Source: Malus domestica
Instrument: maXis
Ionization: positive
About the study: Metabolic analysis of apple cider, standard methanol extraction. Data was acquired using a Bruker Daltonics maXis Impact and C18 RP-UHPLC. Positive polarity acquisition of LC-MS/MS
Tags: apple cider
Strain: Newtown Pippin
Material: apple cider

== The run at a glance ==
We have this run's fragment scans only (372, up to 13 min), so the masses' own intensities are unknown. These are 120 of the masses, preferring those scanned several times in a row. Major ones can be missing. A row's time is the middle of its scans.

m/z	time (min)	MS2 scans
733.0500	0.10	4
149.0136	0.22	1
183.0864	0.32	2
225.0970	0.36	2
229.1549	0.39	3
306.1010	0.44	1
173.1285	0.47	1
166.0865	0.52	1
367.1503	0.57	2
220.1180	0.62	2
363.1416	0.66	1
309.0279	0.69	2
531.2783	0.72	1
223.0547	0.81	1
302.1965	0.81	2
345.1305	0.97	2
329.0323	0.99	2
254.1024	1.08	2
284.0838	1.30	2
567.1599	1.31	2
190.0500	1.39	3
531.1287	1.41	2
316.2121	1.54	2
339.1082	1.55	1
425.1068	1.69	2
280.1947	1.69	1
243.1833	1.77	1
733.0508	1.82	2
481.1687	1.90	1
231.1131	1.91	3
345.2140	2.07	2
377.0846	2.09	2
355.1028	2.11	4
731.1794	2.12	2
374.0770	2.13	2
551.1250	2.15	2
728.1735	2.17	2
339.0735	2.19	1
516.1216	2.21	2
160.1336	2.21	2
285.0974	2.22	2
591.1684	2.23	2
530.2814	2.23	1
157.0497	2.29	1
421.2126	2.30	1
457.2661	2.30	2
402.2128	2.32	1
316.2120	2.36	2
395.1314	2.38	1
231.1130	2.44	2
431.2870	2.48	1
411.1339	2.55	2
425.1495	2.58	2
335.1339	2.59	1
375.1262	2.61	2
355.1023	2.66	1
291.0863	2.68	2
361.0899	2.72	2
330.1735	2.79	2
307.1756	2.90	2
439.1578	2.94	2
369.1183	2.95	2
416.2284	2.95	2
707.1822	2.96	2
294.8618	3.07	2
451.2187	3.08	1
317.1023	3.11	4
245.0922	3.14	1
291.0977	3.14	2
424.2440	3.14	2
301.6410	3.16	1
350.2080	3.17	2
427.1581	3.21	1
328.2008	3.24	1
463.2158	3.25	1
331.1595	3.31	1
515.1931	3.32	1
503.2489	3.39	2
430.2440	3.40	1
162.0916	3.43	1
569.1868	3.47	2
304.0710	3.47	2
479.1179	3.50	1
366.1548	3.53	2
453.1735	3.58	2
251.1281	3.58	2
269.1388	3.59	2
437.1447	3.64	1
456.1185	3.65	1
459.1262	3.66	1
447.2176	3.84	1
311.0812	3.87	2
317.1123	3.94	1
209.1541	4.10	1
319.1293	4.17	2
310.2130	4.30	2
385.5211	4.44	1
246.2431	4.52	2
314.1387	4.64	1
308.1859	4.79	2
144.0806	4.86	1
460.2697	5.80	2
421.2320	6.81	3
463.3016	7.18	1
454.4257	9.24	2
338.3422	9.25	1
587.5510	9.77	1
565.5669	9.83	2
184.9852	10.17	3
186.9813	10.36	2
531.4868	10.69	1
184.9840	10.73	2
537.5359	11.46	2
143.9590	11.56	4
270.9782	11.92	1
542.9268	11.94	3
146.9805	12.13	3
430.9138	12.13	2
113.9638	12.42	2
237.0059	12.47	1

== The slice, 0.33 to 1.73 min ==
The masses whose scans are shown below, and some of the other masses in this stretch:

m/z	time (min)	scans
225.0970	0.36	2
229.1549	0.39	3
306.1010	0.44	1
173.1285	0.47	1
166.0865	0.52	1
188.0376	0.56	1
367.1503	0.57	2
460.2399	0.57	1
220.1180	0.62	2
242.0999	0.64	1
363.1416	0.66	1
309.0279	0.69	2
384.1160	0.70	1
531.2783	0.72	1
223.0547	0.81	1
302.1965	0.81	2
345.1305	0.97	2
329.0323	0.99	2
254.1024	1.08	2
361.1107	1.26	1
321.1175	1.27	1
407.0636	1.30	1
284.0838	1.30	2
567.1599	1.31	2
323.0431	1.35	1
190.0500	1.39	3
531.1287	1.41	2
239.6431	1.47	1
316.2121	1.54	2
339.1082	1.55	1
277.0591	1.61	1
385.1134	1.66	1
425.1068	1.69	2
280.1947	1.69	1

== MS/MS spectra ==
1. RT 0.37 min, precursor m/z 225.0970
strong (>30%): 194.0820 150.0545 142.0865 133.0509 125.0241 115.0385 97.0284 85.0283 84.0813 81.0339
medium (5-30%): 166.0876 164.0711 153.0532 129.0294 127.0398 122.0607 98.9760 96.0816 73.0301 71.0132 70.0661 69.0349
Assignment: Low-mass fragments fit 142.0865 C7H12NO2+, 133.0509 C6H5N4+, 122.0607 C7H8NO+, 84.0813 C5H10N+.

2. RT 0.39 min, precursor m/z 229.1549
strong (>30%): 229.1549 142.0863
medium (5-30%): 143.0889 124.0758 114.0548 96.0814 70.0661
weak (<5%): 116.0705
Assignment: Tentatively Tmap, CC(C(=O)N1CCCC1C(=O)[O-])[N+](C)(C)C (C11H21N2O3, [M]+).
Annotated peaks:
- m/z 229.1549 precursor
- m/z 142.0863 C7H12NO2+ loss of C4H9NO
- m/z 124.0758 C7H10NO+
- m/z 116.0705 C5H10NO2+
- m/z 114.0548 C5H8NO2+
- m/z 96.0814 C6H10N+
- m/z 70.0661 C4H8N+
Chance of each structure:
- Tmap, CC(C(=O)N1CCCC1C(=O)[O-])[N+](C)(C)C as [M]+: 0.68
- C[N+](C)(C)CCC(=O)N1CCCC1C(=O)O as [M]+ (in silico): 0.03
- something else: 0.29

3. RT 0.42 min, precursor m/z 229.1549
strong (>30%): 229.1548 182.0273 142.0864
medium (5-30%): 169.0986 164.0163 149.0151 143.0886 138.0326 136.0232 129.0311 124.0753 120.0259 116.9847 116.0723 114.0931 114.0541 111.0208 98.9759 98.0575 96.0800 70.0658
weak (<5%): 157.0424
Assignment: Tentatively Tmap, CC(C(=O)N1CCCC1C(=O)[O-])[N+](C)(C)C (C11H21N2O3, [M]+). A better scan would help confirm this.
Annotated peaks:
- m/z 229.1548 precursor
- m/z 142.0864 C7H12NO2+ loss of C4H9NO
- m/z 124.0753 C7H10NO+
- m/z 114.0541 C5H8NO2+
- m/z 96.0800 C6H10N+
- m/z 70.0658 C4H8N+
Chance of each structure for C11H20N2O3 [M]+:
- Tmap, CC(C(=O)N1CCCC1C(=O)[O-])[N+](C)(C)C: 0.63
- something else: 0.37

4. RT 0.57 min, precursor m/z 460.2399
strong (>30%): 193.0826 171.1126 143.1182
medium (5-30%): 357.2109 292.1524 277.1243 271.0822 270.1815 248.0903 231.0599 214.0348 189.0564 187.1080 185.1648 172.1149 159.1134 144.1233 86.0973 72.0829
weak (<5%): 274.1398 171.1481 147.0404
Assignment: Best ion formula, uncertain: C19H34N5O8+.
Annotated peaks:
- m/z 274.1398 C11H20N3O5+
- m/z 271.0822 C12H15O7+
- m/z 270.1815 C13H24N3O3+
- m/z 231.0599 C6H9N5O5+•
- m/z 214.0348 C8H8NO6+
- m/z 193.0826 C6H13N2O5+
- m/z 187.1080 C8H15N2O3+
- m/z 185.1648 C10H21N2O+
- m/z 171.1126 C8H15N2O2+
- m/z 159.1134 C7H15N2O2+
- m/z 147.0404 C4H7N2O4+
- m/z 143.1182 C7H15N2O+
- m/z 86.0973 C5H12N+

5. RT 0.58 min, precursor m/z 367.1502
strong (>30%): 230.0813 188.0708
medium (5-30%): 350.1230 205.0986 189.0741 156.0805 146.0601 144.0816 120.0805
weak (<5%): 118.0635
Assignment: C17H23N2O7+; most likely C17H22N2O7 as [M+H]+. No structure assigned.
Annotated peaks:
- m/z 350.1230 C17H20NO7+ loss of NH3
- m/z 230.0813 C13H12NO3+
- m/z 188.0708 C11H10NO2+
- m/z 156.0805 C11H10N+
- m/z 146.0601 C9H8NO+
- m/z 144.0816 C10H10N+
- m/z 120.0805 C8H10N+
Chance of each structure for C17H22N2O7 [M+H]+:
- Tryptophan 2-C-mannoside, NC(Cc1c(C2OC(CO)C(O)C(O)C2O)[nH]c2ccccc12)C(=O)O: 0.29
- 1-beta-D-Glucopyranosyl-L-tryptophan, NC(Cc1cn(C2OC(CO)C(O)C(O)C2O)c2ccccc12)C(=O)O: 0.09
- NC(Cc1c[nH]c2ccccc12)C(=O)OC1C(O)OC(CO)C(O)C1O: 0.04
- something else: 0.58

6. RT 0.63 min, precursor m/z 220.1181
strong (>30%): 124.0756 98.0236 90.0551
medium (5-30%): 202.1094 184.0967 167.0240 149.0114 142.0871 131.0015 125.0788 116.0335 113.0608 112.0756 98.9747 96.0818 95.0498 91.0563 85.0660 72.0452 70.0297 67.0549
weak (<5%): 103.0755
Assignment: pantothenic acid, CC(C)(CO)C(O)C(=O)NCCC(=O)O; C9H17NO5, [M+H]+. No standard was run. Class: Organooxygen compounds.
Annotated peaks:
- m/z 184.0967 C9H14NO3+ loss of 2 H2O
- m/z 142.0871 C7H12NO2+ loss of C2H6O3
- m/z 124.0756 C7H10NO+
- m/z 116.0335 C4H6NO3+ (*C(=O)NCCC(=O)O)
- m/z 113.0608 C6H9O2+
- m/z 112.0756 C6H10NO+
- m/z 103.0755 C5H11O2+ (*C(O)C(C)(C)CO)
- m/z 98.0236 C4H4NO2+
- m/z 96.0818 C6H10N+
- m/z 95.0498 C6H7O+
- m/z 90.0551 C3H8NO2+
- m/z 72.0452 C3H6NO+
- m/z 70.0297 C3H4NO+
- m/z 67.0549 C5H7+
Chance of each structure for C9H17NO5 [M+H]+:
- pantothenic acid, CC(C)(CO)C(O)C(=O)NCCC(=O)O: 0.93
- something else: 0.07

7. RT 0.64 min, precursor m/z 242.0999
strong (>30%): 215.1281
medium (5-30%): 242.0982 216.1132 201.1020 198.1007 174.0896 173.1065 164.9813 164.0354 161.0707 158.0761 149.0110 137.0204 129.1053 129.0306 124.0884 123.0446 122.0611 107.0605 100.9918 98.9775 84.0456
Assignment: Elutes with scan 6, and together they fit one molecule, C9H17NO5, as [M+H]+ there and [M+Na]+ here. So this ion is probably C9H17NNaO5+.

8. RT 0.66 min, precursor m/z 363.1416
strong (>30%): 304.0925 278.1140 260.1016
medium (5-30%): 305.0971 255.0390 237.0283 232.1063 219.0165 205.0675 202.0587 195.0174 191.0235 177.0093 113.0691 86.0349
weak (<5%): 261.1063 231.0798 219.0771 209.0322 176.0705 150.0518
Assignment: Not annotated.

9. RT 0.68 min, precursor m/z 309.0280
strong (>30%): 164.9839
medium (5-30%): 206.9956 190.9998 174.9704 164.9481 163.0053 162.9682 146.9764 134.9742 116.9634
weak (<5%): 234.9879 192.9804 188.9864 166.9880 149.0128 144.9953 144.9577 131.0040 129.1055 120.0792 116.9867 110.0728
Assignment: Reads as metal adduct ion.

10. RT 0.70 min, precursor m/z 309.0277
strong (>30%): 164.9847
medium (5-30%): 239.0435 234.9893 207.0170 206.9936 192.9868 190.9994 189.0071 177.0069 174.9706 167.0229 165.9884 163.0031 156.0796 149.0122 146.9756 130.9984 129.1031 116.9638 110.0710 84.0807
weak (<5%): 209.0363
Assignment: Reads as metal adduct ion.

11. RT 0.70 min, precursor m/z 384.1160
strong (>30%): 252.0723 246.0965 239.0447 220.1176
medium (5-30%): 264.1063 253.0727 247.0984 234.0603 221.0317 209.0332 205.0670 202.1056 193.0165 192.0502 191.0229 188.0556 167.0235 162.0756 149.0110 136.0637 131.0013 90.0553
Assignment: [M+H]+ of C14H17N5O8, probably S-N6-succinyladenosine, O=C(O)CC(Nc1ncnc2c1ncn2C1OC(CO)C(O)C1O)C(=O)O.
Annotated peaks:
- m/z 239.0447 C13H7N2O3+
- m/z 234.0603 C8H12NO7+
- m/z 192.0502 C6H10NO6+
- m/z 188.0556 C7H10NO5+
- m/z 162.0756 C6H12NO4+
- m/z 90.0553 C3H8NO2+
Chance of each structure for C14H17N5O8 [M+H]+:
- S-N6-succinyladenosine, O=C(O)CC(Nc1ncnc2c1ncn2C1OC(CO)C(O)C1O)C(=O)O: 0.84
- something else: 0.16

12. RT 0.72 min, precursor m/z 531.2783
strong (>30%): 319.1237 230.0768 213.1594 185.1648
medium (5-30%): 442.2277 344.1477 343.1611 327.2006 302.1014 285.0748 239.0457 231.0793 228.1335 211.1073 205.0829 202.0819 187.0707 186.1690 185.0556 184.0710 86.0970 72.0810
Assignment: Best ion formula, uncertain: C22H39N6O9+. This spectrum alone may not be enough to confirm it.
Annotated peaks:
- m/z 343.1611 C14H23N4O6+
- m/z 285.0748 C14H11N3O4+•
- m/z 239.0457 C13H7N2O3+
- m/z 230.0768 C8H12N3O5+
- m/z 213.1594 C11H21N2O2+
- m/z 211.1073 C10H15N2O3+
- m/z 202.0819 C7H12N3O4+
- m/z 187.0707 C7H11N2O4+
- m/z 185.1648 C10H21N2O+
- m/z 185.0556 C7H9N2O4+
- m/z 184.0710 C7H10N3O3+
- m/z 86.0970 C5H12N+
- m/z 72.0810 C4H10N+

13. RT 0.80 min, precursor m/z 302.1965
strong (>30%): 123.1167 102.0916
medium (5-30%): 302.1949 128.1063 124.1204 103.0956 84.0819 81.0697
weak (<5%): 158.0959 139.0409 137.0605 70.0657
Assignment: Tentatively CC1(C)CC(OC(=O)CCC(=O)O)CC(C)(C)N1CCO (C15H27NO5, [M+H]+).
Annotated peaks:
- m/z 302.1949 precursor
- m/z 158.0959 C11H12N+
- m/z 137.0605 C8H9O2+
- m/z 128.1063 C7H14NO+
- m/z 123.1167 C9H15+
- m/z 102.0916 C5H12NO+
- m/z 84.0819 C5H10N+
- m/z 81.0697 C6H9+
- m/z 70.0657 C4H8N+
Chance of each structure for C15H27NO5 [M+H]+:
- CC1(C)CC(OC(=O)CCC(=O)O)CC(C)(C)N1CCO: 0.64
- CC1(C)CC(O)CC(C)(C)N1CCOC(=O)CCC(=O)O: 0.05
- CCON1C(C)(C)CC(OC(=O)CCC(=O)O)CC1(C)C: 0.04
- CC(O)N1C(C)(C)CC(OC(=O)CCC(=O)O)CC1(C)C: 0.03
- something else: 0.24

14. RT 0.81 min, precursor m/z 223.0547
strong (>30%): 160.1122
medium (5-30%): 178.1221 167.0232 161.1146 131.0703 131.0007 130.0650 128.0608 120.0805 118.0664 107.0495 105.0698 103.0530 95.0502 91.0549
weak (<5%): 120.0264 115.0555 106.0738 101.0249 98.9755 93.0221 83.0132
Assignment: Low-mass fragments fit 130.0650 C9H8N+, 120.0805 C8H10N+, 107.0495 C7H7O+, 105.0698 C8H9+.

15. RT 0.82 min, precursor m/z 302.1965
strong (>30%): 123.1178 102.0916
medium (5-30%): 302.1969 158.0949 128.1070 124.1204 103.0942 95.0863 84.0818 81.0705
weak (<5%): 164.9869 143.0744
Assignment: Ion formula C15H28NO5+; adduct and structure open. A better scan would help confirm this.
Annotated peaks:
- m/z 302.1969 precursor
- m/z 128.1070 C7H14NO+
- m/z 123.1178 C9H15+
- m/z 102.0916 C5H12NO+
- m/z 95.0863 C7H11+
- m/z 84.0818 C5H10N+
- m/z 81.0705 C6H9+
Chance of each structure for C15H27NO5 [M+H]+:
- CC1(C)CC(OC(=O)CCC(=O)O)CC(C)(C)N1CCO: 0.12
- something else: 0.88

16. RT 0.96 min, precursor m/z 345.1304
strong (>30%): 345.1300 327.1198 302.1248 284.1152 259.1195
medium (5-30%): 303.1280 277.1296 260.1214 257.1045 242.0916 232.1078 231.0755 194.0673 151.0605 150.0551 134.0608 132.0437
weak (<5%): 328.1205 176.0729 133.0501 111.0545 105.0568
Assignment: Mass differences fit H2O to 327.1198, HNCO to 302.1248. Low-mass fragments fit 151.0605 C5H11O5+, 133.0501 C5H9O4+.

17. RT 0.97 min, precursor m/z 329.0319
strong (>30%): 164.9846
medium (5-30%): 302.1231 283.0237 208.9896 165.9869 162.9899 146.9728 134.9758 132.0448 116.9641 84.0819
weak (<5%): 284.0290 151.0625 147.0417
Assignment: Reads as inorganic or metal-containing ion.

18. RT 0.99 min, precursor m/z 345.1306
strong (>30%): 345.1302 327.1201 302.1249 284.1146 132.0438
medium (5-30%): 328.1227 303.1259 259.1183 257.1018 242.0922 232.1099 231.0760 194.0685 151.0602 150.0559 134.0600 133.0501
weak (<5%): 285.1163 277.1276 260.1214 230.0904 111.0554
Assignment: Mass differences fit H2O to 327.1201, HNCO to 302.1249. Low-mass fragments fit 151.0602 C5H11O5+, 111.0554 C5H7N2O+.

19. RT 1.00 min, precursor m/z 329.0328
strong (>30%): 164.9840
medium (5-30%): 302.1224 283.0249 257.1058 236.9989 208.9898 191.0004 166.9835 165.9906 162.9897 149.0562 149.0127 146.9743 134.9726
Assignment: Reads as inorganic or metal-containing ion.

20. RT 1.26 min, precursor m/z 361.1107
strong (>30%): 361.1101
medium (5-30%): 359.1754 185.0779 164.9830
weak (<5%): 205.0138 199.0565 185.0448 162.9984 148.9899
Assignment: Best ion formula, uncertain: C13H22NaO10+. A better scan would help confirm this.

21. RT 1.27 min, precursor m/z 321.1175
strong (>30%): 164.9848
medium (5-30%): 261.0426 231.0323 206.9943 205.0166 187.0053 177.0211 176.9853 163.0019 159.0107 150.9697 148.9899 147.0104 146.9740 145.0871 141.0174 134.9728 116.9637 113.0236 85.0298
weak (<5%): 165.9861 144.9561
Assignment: Low-mass fragments fit 113.0236 C5H5O3+. Formula candidates: C17H19ClFN2O+, score 0.25.

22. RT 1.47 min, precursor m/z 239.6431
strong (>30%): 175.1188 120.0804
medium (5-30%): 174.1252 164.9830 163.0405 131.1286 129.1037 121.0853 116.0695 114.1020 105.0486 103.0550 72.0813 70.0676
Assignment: Unknown.

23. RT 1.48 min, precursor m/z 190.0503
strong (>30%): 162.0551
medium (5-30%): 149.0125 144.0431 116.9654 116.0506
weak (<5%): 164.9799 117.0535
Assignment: Best ion formula, uncertain: C10H8NO3+. This spectrum alone may not be enough to confirm it.
Annotated peaks:
- m/z 162.0551 C9H8NO2+ loss of CO
Chance of each structure for C10H7NO3 [M+H]+:
- Kynurenic acid, O=C(O)c1cc(=O)c2ccccc2[nH]1: 0.18
- 8-hydroxy-2-quinolinecarboxylic acid, O=C(O)c1ccc2cccc(O)c2n1: 0.05
- something else: 0.77

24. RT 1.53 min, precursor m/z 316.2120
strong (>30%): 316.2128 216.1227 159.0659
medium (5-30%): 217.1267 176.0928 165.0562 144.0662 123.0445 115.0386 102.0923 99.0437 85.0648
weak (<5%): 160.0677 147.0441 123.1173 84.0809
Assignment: Tentatively COC(=O)CCC(=O)OCCN1C(C)(C)CC(O)CC1(C)C (C16H29NO5, [M+H]+).
Annotated peaks:
- m/z 316.2128 precursor
- m/z 216.1227 C10H18NO4+
- m/z 176.0928 C7H14NO4+
- m/z 159.0659 C7H11O4+
- m/z 147.0441 C9H7O2+
- m/z 144.0662 C6H10NO3+
- m/z 123.1173 C9H15+
- m/z 123.0445 C7H7O2+
- m/z 115.0386 C5H7O3+
- m/z 102.0923 C5H12NO+
- m/z 99.0437 C5H7O2+
- m/z 85.0648 C5H9O+
- m/z 84.0809 C5H10N+
Chance of each structure for C16H29NO5 [M+H]+:
- COC(=O)CCC(=O)OCCN1C(C)(C)CC(O)CC1(C)C: 0.64
- C=C(CC(=O)OC)OOCCN1C(C)(C)CC(O)CC1(C)C: 0.06
- COC(=O)CCC(=O)OCCN1C(C)(C)CCC(O)C1(C)C: 0.03
- something else: 0.27

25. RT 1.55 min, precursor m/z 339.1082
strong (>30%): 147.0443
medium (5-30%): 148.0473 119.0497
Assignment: Tentatively 4-P-Coumaroylquinic acid, O=C(C=Cc1ccc(O)cc1)OC1C(O)CC(O)(C(=O)O)CC1O or a related isomer (C16H18O8, [M+H]+).
Annotated peaks:
- m/z 147.0443 C9H7O2+
- m/z 119.0497 C8H7O+

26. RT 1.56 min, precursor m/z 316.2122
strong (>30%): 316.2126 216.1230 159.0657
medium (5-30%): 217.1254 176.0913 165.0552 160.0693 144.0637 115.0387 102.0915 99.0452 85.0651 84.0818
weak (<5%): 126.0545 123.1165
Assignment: Tentatively COC(=O)CCC(=O)OCCN1C(C)(C)CC(O)CC1(C)C (C16H29NO5, [M+H]+).
Annotated peaks:
- m/z 316.2126 precursor
- m/z 216.1230 C10H18NO4+
- m/z 176.0913 C7H14NO4+
- m/z 165.0552 C9H9O3+
- m/z 159.0657 C7H11O4+
- m/z 126.0545 C6H8NO2+
- m/z 123.1165 C9H15+
- m/z 115.0387 C5H7O3+
- m/z 102.0915 C5H12NO+
- m/z 85.0651 C5H9O+
- m/z 84.0818 C5H10N+
Chance of each structure for C16H29NO5 [M+H]+:
- COC(=O)CCC(=O)OCCN1C(C)(C)CC(O)CC1(C)C: 0.63
- C=C(CC(=O)OC)OOCCN1C(C)(C)CC(O)CC1(C)C: 0.06
- COC(=O)CCC(=O)OCCN1C(C)(C)CCC(O)C1(C)C: 0.03
- something else: 0.28

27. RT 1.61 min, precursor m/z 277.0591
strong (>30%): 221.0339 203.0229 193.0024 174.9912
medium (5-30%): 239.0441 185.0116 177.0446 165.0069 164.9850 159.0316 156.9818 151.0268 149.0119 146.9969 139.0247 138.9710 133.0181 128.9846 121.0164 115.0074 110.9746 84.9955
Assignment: Reads as metal adduct ion.

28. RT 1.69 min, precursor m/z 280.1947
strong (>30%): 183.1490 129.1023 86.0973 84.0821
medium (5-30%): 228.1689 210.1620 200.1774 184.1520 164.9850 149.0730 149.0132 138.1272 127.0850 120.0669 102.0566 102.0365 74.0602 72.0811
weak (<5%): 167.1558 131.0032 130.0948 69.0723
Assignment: Low-mass fragments fit 74.0602 C3H8NO+, 72.0811 C4H10N+.

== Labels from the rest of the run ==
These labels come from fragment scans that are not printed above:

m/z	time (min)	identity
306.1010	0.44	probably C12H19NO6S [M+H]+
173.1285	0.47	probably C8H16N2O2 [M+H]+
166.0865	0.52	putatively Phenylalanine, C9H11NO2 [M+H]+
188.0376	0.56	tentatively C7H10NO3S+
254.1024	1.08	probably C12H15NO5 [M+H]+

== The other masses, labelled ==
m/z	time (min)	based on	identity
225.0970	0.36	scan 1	not assigned
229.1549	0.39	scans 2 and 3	tentatively Tmap, C11H21N2O3 [M]+
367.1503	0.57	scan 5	probably C17H22N2O7 [M+H]+
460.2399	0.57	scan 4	tentatively C19H34N5O8+
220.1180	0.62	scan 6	pantothenic acid, C9H17NO5 [M+H]+
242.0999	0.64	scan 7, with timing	probably [M+Na]+ of the molecule that gives 220.1180 (pantothenic acid)
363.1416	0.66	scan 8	not assigned
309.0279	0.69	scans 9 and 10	probably a metal adduct ion
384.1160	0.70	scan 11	likely S-N6-succinyladenosine, C14H17N5O8 [M+H]+
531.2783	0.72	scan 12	tentatively C22H39N6O9+
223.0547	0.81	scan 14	not assigned
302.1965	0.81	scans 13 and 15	tentatively CC1(C)CC(OC(=O)CCC(=O)O)CC(C)(C)N1CCO, C15H27NO5 [M+H]+, usually a lab contaminant
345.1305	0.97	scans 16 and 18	not assigned
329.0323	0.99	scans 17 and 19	probably an inorganic or metal-containing ion
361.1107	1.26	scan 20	tentatively C13H22NaO10+
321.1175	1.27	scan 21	not assigned
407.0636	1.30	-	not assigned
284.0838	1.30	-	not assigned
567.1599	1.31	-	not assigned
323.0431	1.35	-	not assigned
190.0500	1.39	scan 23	tentatively C10H8NO3+
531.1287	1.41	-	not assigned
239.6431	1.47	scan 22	not assigned
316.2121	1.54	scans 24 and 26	tentatively COC(=O)CCC(=O)OCCN1C(C)(C)CC(O)CC1(C)C, C16H29NO5 [M+H]+, usually a lab contaminant
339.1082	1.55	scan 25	tentatively 4-P-Coumaroylquinic acid or an isomer, C16H18O8 [M+H]+
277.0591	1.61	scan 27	probably a metal adduct ion
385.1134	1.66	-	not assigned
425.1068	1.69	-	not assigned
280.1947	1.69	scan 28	not assigned

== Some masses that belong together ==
- At 0.62 min, 2 masses probably come from one molecule, pantothenic acid (C9H17NO5): 220.1180 [M+H]+ and 242.0999 [M+Na]+.